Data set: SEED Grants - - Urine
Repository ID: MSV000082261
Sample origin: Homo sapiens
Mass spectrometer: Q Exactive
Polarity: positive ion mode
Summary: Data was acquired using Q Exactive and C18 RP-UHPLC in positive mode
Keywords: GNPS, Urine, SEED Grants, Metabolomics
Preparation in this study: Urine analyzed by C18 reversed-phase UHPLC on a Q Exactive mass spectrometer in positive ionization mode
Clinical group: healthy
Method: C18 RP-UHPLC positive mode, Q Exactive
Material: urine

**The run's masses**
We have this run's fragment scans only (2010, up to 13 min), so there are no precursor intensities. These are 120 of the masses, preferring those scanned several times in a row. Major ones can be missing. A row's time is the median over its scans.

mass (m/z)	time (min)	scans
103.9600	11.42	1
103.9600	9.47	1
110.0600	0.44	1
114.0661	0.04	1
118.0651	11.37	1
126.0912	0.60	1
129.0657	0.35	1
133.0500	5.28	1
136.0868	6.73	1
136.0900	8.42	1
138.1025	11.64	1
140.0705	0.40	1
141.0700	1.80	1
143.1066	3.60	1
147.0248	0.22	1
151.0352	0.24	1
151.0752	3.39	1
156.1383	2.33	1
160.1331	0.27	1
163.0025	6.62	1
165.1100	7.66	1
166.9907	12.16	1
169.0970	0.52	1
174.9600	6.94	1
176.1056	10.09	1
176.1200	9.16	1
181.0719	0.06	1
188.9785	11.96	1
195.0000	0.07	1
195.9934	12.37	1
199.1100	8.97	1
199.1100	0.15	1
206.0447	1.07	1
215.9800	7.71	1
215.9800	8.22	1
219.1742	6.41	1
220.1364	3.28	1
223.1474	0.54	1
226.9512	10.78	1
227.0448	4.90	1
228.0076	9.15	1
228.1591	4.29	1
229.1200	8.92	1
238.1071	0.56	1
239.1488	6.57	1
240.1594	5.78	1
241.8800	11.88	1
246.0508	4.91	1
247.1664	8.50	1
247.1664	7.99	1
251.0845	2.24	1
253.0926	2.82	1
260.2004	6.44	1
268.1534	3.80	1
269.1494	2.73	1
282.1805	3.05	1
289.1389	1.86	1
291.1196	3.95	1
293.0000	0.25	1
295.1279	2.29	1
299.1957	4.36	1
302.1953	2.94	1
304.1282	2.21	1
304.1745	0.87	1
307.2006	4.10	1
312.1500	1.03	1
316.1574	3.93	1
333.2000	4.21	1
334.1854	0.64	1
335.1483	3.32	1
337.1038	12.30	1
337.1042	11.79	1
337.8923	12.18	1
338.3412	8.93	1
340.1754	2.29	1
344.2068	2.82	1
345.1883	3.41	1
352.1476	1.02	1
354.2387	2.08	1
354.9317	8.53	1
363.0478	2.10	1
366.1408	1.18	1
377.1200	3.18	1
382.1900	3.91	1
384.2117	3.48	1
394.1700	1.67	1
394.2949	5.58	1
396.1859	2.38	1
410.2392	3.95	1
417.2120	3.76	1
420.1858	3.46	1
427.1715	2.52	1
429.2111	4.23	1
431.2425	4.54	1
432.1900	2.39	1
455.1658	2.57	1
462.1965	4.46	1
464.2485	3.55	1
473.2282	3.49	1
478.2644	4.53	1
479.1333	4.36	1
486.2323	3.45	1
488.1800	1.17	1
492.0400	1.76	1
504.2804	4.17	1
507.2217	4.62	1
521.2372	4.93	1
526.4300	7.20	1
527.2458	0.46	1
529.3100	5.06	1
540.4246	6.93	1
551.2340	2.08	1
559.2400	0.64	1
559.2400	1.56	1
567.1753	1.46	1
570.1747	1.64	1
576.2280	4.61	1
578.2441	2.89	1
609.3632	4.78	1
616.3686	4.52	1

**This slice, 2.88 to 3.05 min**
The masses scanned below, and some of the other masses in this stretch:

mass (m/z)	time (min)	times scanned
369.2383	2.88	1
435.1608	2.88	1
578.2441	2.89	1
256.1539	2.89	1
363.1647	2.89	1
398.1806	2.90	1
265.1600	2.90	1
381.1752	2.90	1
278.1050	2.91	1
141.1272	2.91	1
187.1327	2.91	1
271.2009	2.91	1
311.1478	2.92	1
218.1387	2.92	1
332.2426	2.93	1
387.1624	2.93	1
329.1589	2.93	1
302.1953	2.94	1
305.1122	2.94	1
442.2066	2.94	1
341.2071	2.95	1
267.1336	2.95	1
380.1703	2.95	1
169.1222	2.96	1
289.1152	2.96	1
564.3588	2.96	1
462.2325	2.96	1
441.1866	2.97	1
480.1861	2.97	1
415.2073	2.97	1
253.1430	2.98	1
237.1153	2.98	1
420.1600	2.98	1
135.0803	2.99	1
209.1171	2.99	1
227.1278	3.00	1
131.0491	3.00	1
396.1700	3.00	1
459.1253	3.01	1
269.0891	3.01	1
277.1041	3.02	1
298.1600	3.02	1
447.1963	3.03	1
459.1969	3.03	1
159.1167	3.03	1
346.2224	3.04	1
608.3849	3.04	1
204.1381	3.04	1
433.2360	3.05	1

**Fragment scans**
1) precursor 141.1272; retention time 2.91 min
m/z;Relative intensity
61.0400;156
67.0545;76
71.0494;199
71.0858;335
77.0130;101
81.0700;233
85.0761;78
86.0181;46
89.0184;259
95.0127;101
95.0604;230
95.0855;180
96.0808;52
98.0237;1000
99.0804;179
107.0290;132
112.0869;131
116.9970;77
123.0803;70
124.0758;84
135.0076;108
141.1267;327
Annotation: Likely formula C9H16O ([M+H]+, ion C9H17O+).

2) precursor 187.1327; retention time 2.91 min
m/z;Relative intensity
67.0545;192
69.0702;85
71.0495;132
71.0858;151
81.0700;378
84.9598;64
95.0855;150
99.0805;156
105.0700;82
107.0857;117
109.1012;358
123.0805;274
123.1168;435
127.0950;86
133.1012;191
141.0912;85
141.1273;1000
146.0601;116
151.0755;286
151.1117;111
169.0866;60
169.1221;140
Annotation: The ion is C10H19O3+. May be an in-source fragment. Estimated probability 1.00.
Peak formulas, by exact mass: m/z 67.0545 C5H7+; m/z 69.0702 C5H9+; m/z 71.0495 C4H7O+; m/z 71.0858 C5H11+; m/z 81.0700 C6H9+; m/z 95.0855 C7H11+; m/z 99.0805 C6H11O+; m/z 105.0700 C8H9+; m/z 107.0857 C8H11+; m/z 109.1012 C8H13+; m/z 123.0805 C8H11O+; m/z 123.1168 C9H15+; m/z 133.1012 C10H13+; m/z 141.0912 C8H13O2+; m/z 141.1273 C9H17O+; m/z 151.1117 C10H15O+; m/z 169.1221 C10H17O2+

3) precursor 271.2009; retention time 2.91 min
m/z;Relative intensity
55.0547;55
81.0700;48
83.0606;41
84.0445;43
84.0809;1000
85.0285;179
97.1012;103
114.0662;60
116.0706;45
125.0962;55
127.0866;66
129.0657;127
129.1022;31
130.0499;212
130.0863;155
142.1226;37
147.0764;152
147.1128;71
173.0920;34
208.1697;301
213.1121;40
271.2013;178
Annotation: Tentative composition C14H27N2O3+. Estimated probability 0.51.
Peak formulas, by exact mass: m/z 55.0547 C4H7+; m/z 81.0700 C6H9+; m/z 83.0606 C4H7N2+; m/z 84.0445 C4H6NO+; m/z 84.0809 C5H10N+; m/z 85.0285 C4H5O2+; m/z 97.1012 C7H13+; m/z 116.0706 C5H10NO2+; m/z 125.0962 C8H13O+; m/z 127.0866 C6H11N2O+; m/z 129.0657 C5H9N2O2+; m/z 130.0499 C5H8NO3+; m/z 130.0863 C6H12NO2+; m/z 147.0764 C5H11N2O3+; m/z 147.1128 C6H15N2O2+; m/z 208.1697 C13H22NO+; m/z 271.2013 precursor

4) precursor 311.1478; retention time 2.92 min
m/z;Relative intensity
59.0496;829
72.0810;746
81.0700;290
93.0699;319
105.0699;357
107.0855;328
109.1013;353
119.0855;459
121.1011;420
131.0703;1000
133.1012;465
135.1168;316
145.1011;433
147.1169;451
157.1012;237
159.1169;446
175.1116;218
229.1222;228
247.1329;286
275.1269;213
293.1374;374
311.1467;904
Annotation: Neutral losses: H2O to 293.1374, 2 H2O to 275.1269, CH2O2 + H2O to 247.1329, C6H8O6 to 135.1168. Small ions: 159.1169 C12H15+, 157.1012 C12H13+, 147.1169 C11H15+, 145.1011 C11H13+, 135.1168 C10H15+, 133.1012 C10H13+, 131.0703 C6H11O3+, 121.1011 C9H13+, 119.0855 C9H11+, 109.1013 C8H13+, 107.0855 C8H11+, 105.0699 C8H9+, 93.0699 C7H9+, 81.0700 C6H9+, 72.0810 C4H10N+, 59.0496 C3H7O+. No formula scored well. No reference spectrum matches.

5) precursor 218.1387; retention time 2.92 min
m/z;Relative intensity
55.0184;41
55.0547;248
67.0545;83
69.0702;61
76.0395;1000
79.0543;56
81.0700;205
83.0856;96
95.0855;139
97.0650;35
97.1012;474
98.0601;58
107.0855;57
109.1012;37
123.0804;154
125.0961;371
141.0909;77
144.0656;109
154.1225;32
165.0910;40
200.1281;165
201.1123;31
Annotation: The ion is C10H20NO4+. Estimated probability 1.00.
Peak formulas, by exact mass: m/z 55.0184 C3H3O+; m/z 55.0547 C4H7+; m/z 67.0545 C5H7+; m/z 69.0702 C5H9+; m/z 76.0395 C2H6NO2+; m/z 79.0543 C6H7+; m/z 81.0700 C6H9+; m/z 83.0856 C6H11+; m/z 95.0855 C7H11+; m/z 97.1012 C7H13+; m/z 98.0601 C5H8NO+; m/z 107.0855 C8H11+; m/z 123.0804 C8H11O+; m/z 125.0961 C8H13O+; m/z 141.0909 C8H13O2+; m/z 144.0656 C6H10NO3+; m/z 200.1281 C10H18NO3+

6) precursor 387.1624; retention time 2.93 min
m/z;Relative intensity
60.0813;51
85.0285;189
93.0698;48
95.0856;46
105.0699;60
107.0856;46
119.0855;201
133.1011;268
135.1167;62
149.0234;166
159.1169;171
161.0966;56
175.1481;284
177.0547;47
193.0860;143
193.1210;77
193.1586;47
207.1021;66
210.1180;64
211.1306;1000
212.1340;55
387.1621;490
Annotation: Tentative composition C16H28NaO9+. Estimated probability 0.56.
Peak formulas, by exact mass: m/z 85.0285 C4H5O2+; m/z 93.0698 C7H9+; m/z 95.0856 C7H11+; m/z 105.0699 C8H9+; m/z 107.0856 C8H11+; m/z 119.0855 C9H11+; m/z 133.1011 C10H13+; m/z 135.1167 C10H15+; m/z 149.0234 C8H5O3+; m/z 159.1169 C12H15+; m/z 161.0966 C11H13O+; m/z 175.1481 C13H19+; m/z 177.0547 C10H9O3+; m/z 193.0860 C11H13O3+; m/z 193.1586 C13H21O+; m/z 207.1021 C12H15O3+; m/z 211.1306 C10H20NaO3+; m/z 387.1621 precursor

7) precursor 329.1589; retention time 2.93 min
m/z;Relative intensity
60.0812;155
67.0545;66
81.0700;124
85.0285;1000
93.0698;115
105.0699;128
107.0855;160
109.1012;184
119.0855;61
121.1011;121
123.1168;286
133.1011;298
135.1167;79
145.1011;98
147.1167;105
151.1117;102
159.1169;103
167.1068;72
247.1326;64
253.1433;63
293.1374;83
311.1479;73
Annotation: The ion is C16H25O7+. Estimated probability 0.98.
Peak formulas, by exact mass: m/z 67.0545 C5H7+; m/z 81.0700 C6H9+; m/z 85.0285 C4H5O2+; m/z 93.0698 C7H9+; m/z 105.0699 C8H9+; m/z 107.0855 C8H11+; m/z 109.1012 C8H13+; m/z 119.0855 C9H11+; m/z 121.1011 C9H13+; m/z 123.1168 C9H15+; m/z 133.1011 C10H13+; m/z 135.1167 C10H15+; m/z 145.1011 C11H13+; m/z 147.1167 C11H15+; m/z 151.1117 C10H15O+; m/z 159.1169 C12H15+; m/z 167.1068 C10H15O2+; m/z 247.1326 C15H19O3+; m/z 253.1433 C14H21O4+; m/z 293.1374 C16H21O5+; m/z 311.1479 C16H23O6+

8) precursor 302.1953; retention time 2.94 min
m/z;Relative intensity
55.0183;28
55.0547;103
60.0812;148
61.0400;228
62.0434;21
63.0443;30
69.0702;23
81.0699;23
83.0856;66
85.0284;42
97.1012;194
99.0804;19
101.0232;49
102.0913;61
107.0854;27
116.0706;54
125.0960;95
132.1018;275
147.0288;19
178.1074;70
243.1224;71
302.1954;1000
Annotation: Likely formula C15H27NO5 ([M+H]+, ion C15H28NO5+). A better scan would help confirm this. Estimated probability 0.73.
Peak formulas, by exact mass: m/z 55.0183 C3H3O+; m/z 55.0547 C4H7+; m/z 60.0812 C3H10N+; m/z 63.0443 C2H7O2+; m/z 69.0702 C5H9+; m/z 81.0699 C6H9+; m/z 83.0856 C6H11+; m/z 85.0284 C4H5O2+; m/z 97.1012 C7H13+; m/z 99.0804 C6H11O+; m/z 101.0232 C4H5O3+; m/z 102.0913 C5H12NO+; m/z 107.0854 C8H11+; m/z 116.0706 C5H10NO2+; m/z 125.0960 C8H13O+; m/z 132.1018 C6H14NO2+; m/z 147.0288 C5H7O5+; m/z 178.1074 C7H16NO4+; m/z 243.1224 C12H19O5+; m/z 302.1954 precursor

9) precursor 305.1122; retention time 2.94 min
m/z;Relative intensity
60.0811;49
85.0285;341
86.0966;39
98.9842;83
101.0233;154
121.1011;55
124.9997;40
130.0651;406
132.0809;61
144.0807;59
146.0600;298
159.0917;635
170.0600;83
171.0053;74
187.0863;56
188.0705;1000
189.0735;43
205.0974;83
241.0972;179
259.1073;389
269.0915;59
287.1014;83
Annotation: Formula C15H16N2O5, ion [M+H]+. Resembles 2-(3-carboxypropanoylamino)-3-indol-3-ylpropanoic acid ([nH]1cc(CC(N=C(O)CCC(=O)O)C(=O)O)c2ccccc12) but not peak for peak; possibly an isomer.
Peak formulas, by exact mass: m/z 101.0233 C4H5O3+; m/z 130.0651 C9H8N+; m/z 132.0809 C9H10N+; m/z 144.0807 C10H10N+; m/z 146.0600 C9H8NO+; m/z 159.0917 C10H11N2+; m/z 170.0600 C11H8NO+; m/z 187.0863 C11H11N2O+; m/z 188.0705 C11H10NO2+; m/z 205.0974 C11H13N2O2+; m/z 241.0972 C14H13N2O2+; m/z 259.1073 C14H15N2O3+; m/z 269.0915 C15H13N2O3+; m/z 287.1014 C15H15N2O4+

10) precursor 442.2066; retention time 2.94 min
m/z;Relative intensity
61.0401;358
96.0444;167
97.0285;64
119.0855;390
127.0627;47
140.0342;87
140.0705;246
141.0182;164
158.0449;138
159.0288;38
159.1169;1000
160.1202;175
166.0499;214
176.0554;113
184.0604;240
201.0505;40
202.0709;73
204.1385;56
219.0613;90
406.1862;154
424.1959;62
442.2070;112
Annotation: Likely formula C21H31NO9 ([M+H]+, ion C21H32NO9+). Estimated probability 0.97.
Peak formulas, by exact mass: m/z 96.0444 C5H6NO+; m/z 97.0285 C5H5O2+; m/z 119.0855 C9H11+; m/z 140.0342 C6H6NO3+; m/z 140.0705 C7H10NO2+; m/z 141.0182 C6H5O4+; m/z 158.0449 C6H8NO4+; m/z 159.1169 C12H15+; m/z 166.0499 C8H8NO3+; m/z 176.0554 C6H10NO5+; m/z 184.0604 C8H10NO4+; m/z 202.0709 C8H12NO5+; m/z 204.1385 C13H18NO+; m/z 406.1862 C21H28NO7+; m/z 424.1959 C21H30NO8+; m/z 442.2070 precursor

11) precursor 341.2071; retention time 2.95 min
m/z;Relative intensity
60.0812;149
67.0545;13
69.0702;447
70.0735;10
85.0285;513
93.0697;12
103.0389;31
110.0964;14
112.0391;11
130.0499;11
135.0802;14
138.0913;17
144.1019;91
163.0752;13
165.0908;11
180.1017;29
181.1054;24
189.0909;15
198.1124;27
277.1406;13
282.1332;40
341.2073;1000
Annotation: Tentative composition C17H29N2O5+. A better scan would help confirm this. Estimated probability 0.72.
Peak formulas, by exact mass: m/z 60.0812 C3H10N+; m/z 69.0702 C5H9+; m/z 85.0285 C4H5O2+; m/z 103.0389 C4H7O3+; m/z 144.1019 C7H14NO2+; m/z 180.1017 C10H14NO2+; m/z 198.1124 C10H16NO3+; m/z 282.1332 C14H20NO5+; m/z 341.2073 precursor

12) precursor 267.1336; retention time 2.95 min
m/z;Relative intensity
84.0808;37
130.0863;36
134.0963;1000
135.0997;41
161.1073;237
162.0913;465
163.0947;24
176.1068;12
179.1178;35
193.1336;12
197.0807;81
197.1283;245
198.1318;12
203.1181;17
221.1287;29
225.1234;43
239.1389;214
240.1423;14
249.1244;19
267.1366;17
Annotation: Likely formula C13H18N2O4 ([M+H]+, ion C13H19N2O4+). Estimated probability 0.91.
Peak formulas, by exact mass: m/z 134.0963 C9H12N+; m/z 161.1073 C10H13N2+; m/z 162.0913 C10H12NO+; m/z 197.0807 C10H13O4+; m/z 197.1283 C10H17N2O2+; m/z 225.1234 C11H17N2O3+; m/z 239.1389 C12H19N2O3+; m/z 267.1366 precursor
Structure candidates for C13H18N2O4 [M+H]+, most likely first: CC(=O)NC(CCCCn1cccc1C=O)C(=O)O (in silico): 19%; other: 81%

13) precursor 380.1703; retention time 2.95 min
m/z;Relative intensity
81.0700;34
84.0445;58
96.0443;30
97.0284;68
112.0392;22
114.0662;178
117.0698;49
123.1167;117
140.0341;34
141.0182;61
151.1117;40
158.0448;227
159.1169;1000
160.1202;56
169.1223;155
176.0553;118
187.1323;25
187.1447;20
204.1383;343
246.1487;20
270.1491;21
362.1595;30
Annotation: The ion is C19H26NO7+. Estimated probability 0.98.
Peak formulas, by exact mass: m/z 84.0445 C4H6NO+; m/z 97.0284 C5H5O2+; m/z 117.0698 C9H9+; m/z 123.1167 C9H15+; m/z 141.0182 C6H5O4+; m/z 158.0448 C6H8NO4+; m/z 159.1169 C12H15+; m/z 169.1223 C10H17O2+; m/z 176.0553 C6H10NO5+; m/z 204.1383 C13H18NO+

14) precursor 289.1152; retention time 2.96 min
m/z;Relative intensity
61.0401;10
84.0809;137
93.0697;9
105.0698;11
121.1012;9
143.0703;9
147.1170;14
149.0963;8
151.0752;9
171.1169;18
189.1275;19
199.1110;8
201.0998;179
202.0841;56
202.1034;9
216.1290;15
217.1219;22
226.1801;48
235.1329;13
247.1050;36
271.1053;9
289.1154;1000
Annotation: Elutes with scan 12, and together they fit one molecule, C13H18N2O4, as [M+H]+ there and [M+Na]+ here. So this ion is probably C13H18N2NaO4+.
Peak formulas, by exact mass: m/z 84.0809 C5H10N+; m/z 93.0697 C7H9+; m/z 105.0698 C8H9+; m/z 121.1012 C9H13+; m/z 143.0703 C7H11O3+; m/z 147.1170 C11H15+; m/z 149.0963 C10H13O+; m/z 151.0752 C9H11O2+; m/z 201.0998 C10H14N2NaO+; m/z 202.0841 C10H13NNaO2+; m/z 247.1050 C11H16N2NaO3+; m/z 271.1053 C13H16N2NaO3+; m/z 289.1154 precursor

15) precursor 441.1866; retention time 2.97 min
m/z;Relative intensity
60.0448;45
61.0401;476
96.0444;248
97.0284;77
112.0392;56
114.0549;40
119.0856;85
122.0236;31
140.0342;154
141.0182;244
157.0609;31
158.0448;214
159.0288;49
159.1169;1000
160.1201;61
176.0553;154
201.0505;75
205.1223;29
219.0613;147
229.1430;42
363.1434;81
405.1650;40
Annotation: Tentative formulas, best first: C20H29N2O9+ 0.66. If right, neutral C20H28N2O9, [M+H]+. If C20H29N2O9+: assigned ions: 405.1650 C20H25N2O7+, 363.1434 C19H23O7+, 229.1430 C12H21O4+, 219.0613 C7H11N2O6+, 201.0505 C7H9N2O5+, 176.0553 C6H10NO5+, 159.1169 C12H15+, 159.0288 C6H7O5+, 158.0448 C6H8NO4+, 141.0182 C6H5O4+, 140.0342 C6H6NO3+, 119.0856 C9H11+, 112.0392 C5H6NO2+, 97.0284 C5H5O2+, 96.0444 C5H6NO+, 60.0448 C2H6NO+. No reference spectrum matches.

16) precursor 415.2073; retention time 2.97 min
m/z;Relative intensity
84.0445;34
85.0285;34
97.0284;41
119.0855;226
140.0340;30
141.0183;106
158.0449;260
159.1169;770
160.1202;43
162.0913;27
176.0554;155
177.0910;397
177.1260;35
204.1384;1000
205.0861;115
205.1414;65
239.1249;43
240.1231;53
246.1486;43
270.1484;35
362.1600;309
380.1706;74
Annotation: Tentative composition C19H31N2O8+. This ion alone may not settle the call. Estimated probability 0.74.
Peak formulas, by exact mass: m/z 97.0284 C5H5O2+; m/z 119.0855 C9H11+; m/z 141.0183 C6H5O4+; m/z 158.0449 C6H8NO4+; m/z 159.1169 C12H15+; m/z 176.0554 C6H10NO5+; m/z 177.0910 C11H13O2+; m/z 204.1384 C13H18NO+; m/z 205.0861 C12H13O3+; m/z 239.1249 C8H19N2O6+; m/z 240.1231 C12H18NO4+; m/z 246.1486 C15H20NO2+; m/z 362.1600 C19H24NO6+; m/z 380.1706 C19H26NO7+

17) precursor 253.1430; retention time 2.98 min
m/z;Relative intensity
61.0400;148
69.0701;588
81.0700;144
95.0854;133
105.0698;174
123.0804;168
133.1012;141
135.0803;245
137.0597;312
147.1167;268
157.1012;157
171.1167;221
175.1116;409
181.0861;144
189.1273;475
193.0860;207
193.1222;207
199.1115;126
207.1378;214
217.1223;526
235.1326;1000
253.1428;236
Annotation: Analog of 14-Hydroxy-Parthenolide (C=C1C(=O)OC2C1CCC(CO)=CCCC1(C)OC21); mass difference -12.0000, -C. Ion C14H21O4+, neutral C14H20O4. Treat the relationship as a lead only.
Peak formulas, by exact mass: m/z 69.0701 C5H9+; m/z 81.0700 C6H9+; m/z 95.0854 C7H11+; m/z 105.0698 C8H9+; m/z 123.0804 C8H11O+; m/z 133.1012 C10H13+; m/z 135.0803 C9H11O+; m/z 137.0597 C8H9O2+; m/z 147.1167 C11H15+; m/z 157.1012 C12H13+; m/z 171.1167 C13H15+; m/z 175.1116 C12H15O+; m/z 189.1273 C13H17O+; m/z 193.1222 C12H17O2+; m/z 199.1115 C14H15O+; m/z 207.1378 C13H19O2+; m/z 217.1223 C14H17O2+; m/z 235.1326 C14H19O3+; m/z 253.1428 precursor

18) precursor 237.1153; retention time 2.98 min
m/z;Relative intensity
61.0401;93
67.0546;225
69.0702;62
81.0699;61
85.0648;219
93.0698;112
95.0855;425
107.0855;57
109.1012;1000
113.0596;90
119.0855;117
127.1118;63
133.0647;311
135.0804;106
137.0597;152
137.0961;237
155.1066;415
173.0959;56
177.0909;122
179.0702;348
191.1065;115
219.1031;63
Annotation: Small ions: 127.1118 C8H15O+, 119.0855 C9H11+, 109.1012 C8H13+, 107.0855 C8H11+, 95.0855 C7H11+, 93.0698 C7H9+, 85.0648 C5H9O+, 81.0699 C6H9+, 69.0702 C5H9+, 67.0546 C5H7+. Tentative formulas, best first: C10H21O4S+ 0.39. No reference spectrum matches.

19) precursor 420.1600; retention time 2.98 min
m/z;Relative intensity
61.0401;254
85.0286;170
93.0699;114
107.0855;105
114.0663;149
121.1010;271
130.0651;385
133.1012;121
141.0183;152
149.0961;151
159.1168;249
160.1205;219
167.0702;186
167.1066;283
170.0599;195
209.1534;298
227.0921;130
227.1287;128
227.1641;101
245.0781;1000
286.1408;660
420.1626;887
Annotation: Small ions: 159.1168 C12H15+, 149.0961 C10H13O+, 133.1012 C10H13+, 130.0651 C9H8N+, 121.1010 C9H13+, 107.0855 C8H11+, 93.0699 C7H9+, 85.0286 C4H5O2+. No formula scored well. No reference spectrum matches.

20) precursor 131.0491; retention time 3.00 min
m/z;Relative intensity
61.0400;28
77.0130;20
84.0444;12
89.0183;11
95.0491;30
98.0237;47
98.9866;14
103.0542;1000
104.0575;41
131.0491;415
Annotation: The ion is C9H7O+. Estimated probability 1.00.
Peak formulas, by exact mass: m/z 103.0542 C8H7+; m/z 131.0491 precursor

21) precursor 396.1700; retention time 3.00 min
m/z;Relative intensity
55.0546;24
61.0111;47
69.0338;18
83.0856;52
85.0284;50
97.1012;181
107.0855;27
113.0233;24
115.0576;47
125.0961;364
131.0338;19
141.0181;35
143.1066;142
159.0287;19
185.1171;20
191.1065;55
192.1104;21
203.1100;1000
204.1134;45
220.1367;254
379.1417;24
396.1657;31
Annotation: Tentative composition C16H30NO8S+. Estimated probability 0.78.
Peak formulas, by exact mass: m/z 61.0111 C2H5S+; m/z 83.0856 C6H11+; m/z 85.0284 C4H5O2+; m/z 97.1012 C7H13+; m/z 115.0576 C6H11S+; m/z 125.0961 C8H13O+; m/z 143.1066 C8H15O2+; m/z 191.1065 C12H15O2+; m/z 203.1100 C10H19O2S+; m/z 220.1367 C10H22NO2S+; m/z 396.1657 precursor

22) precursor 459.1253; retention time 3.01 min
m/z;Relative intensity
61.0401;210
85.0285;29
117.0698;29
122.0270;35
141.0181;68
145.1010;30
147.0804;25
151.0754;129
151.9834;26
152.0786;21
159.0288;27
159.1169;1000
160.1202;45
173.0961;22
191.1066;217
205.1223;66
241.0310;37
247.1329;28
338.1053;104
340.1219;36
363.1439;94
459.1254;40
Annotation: Small ions: 159.1169 C12H15+. Tentative formulas, best first: C19H27N2O7S2+ 0.22. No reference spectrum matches.

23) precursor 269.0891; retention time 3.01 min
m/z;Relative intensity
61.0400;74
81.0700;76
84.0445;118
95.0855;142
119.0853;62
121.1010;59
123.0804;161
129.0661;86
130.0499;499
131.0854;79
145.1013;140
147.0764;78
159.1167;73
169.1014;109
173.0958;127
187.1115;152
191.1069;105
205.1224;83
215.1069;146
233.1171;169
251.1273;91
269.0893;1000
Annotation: Small ions: 147.0764 C5H11N2O3+, 145.1013 C11H13+, 131.0854 C10H11+, 130.0499 C5H8NO3+, 129.0661 C5H9N2O2+, 123.0804 C8H11O+, 121.1010 C9H13+, 119.0853 C9H11+, 95.0855 C7H11+, 84.0445 C4H6NO+, 81.0700 C6H9+. No formula scored well. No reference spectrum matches.

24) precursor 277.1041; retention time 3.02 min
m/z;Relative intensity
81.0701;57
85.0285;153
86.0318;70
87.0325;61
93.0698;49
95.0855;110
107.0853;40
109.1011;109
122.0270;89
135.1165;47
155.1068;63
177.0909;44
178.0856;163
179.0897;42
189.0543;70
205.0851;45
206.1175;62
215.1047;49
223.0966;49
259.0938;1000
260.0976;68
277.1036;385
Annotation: Likely formula C13H18O5 ([M+Na]+, ion C13H18NaO5+). Estimated probability 0.98.
Peak formulas, by exact mass: m/z 81.0701 C6H9+; m/z 85.0285 C4H5O2+; m/z 93.0698 C7H9+; m/z 95.0855 C7H11+; m/z 109.1011 C8H13+; m/z 135.1165 C10H15+; m/z 155.1068 C9H15O2+; m/z 177.0909 C11H13O2+; m/z 189.0543 C11H9O3+; m/z 205.0851 C12H13O3+; m/z 215.1047 C12H16NaO2+; m/z 223.0966 C12H15O4+; m/z 259.0938 C13H16NaO4+; m/z 277.1036 precursor

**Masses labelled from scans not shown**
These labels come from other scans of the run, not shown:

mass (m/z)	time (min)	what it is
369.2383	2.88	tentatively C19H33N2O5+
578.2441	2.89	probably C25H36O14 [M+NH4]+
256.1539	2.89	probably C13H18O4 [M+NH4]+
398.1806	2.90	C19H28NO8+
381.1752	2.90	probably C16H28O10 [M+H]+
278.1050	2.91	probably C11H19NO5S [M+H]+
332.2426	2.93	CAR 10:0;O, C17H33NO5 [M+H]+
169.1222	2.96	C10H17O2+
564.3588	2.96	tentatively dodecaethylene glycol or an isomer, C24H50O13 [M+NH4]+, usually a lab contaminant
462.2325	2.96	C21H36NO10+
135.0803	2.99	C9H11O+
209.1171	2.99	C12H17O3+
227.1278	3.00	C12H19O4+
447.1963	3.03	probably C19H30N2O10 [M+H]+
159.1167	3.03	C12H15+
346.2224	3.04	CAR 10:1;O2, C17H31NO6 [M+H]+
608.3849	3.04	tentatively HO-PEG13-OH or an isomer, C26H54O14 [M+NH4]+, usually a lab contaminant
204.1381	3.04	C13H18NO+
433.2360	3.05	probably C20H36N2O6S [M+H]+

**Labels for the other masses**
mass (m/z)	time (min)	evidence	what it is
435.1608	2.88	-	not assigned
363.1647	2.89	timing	probably [M+H-H2O]+ of the molecule that gives 381.1752 (C16H28O10)
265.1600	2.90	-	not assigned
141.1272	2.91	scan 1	probably C9H16O [M+H]+
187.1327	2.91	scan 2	C10H19O3+
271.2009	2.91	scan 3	tentatively C14H27N2O3+
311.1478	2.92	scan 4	not assigned
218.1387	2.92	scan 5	C10H20NO4+
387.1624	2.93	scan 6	tentatively C16H28NaO9+
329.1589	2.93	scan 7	C16H25O7+
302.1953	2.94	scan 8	probably C15H27NO5 [M+H]+
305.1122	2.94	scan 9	tentatively 2-(3-carboxypropanoylamino)-3-indol-3-ylpropanoic acid or an isomer, C15H16N2O5 [M+H]+
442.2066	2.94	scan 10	probably C21H31NO9 [M+H]+
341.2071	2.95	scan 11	tentatively C17H29N2O5+
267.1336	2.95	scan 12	probably C13H18N2O4 [M+H]+
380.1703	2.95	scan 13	C19H26NO7+
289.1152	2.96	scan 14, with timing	probably [M+Na]+ of the molecule that gives 267.1336 (C13H18N2O4)
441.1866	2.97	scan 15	not assigned
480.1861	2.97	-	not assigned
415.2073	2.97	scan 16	tentatively C19H31N2O8+
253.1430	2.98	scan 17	C14H21O4+
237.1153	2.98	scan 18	not assigned
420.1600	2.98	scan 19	not assigned
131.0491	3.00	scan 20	C9H7O+
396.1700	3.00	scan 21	tentatively C16H30NO8S+
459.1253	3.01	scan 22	not assigned
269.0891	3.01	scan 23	not assigned
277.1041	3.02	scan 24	probably C13H18O5 [M+Na]+
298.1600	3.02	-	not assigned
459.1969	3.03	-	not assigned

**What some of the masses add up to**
- At 2.90 min, 2 masses probably come from one molecule, C16H28O10: 381.1752 [M+H]+ and 363.1647 [M+H-H2O]+.
- At 2.95 min, 2 masses probably come from one molecule, C13H18N2O4: 267.1336 [M+H]+ and 289.1152 [M+Na]+.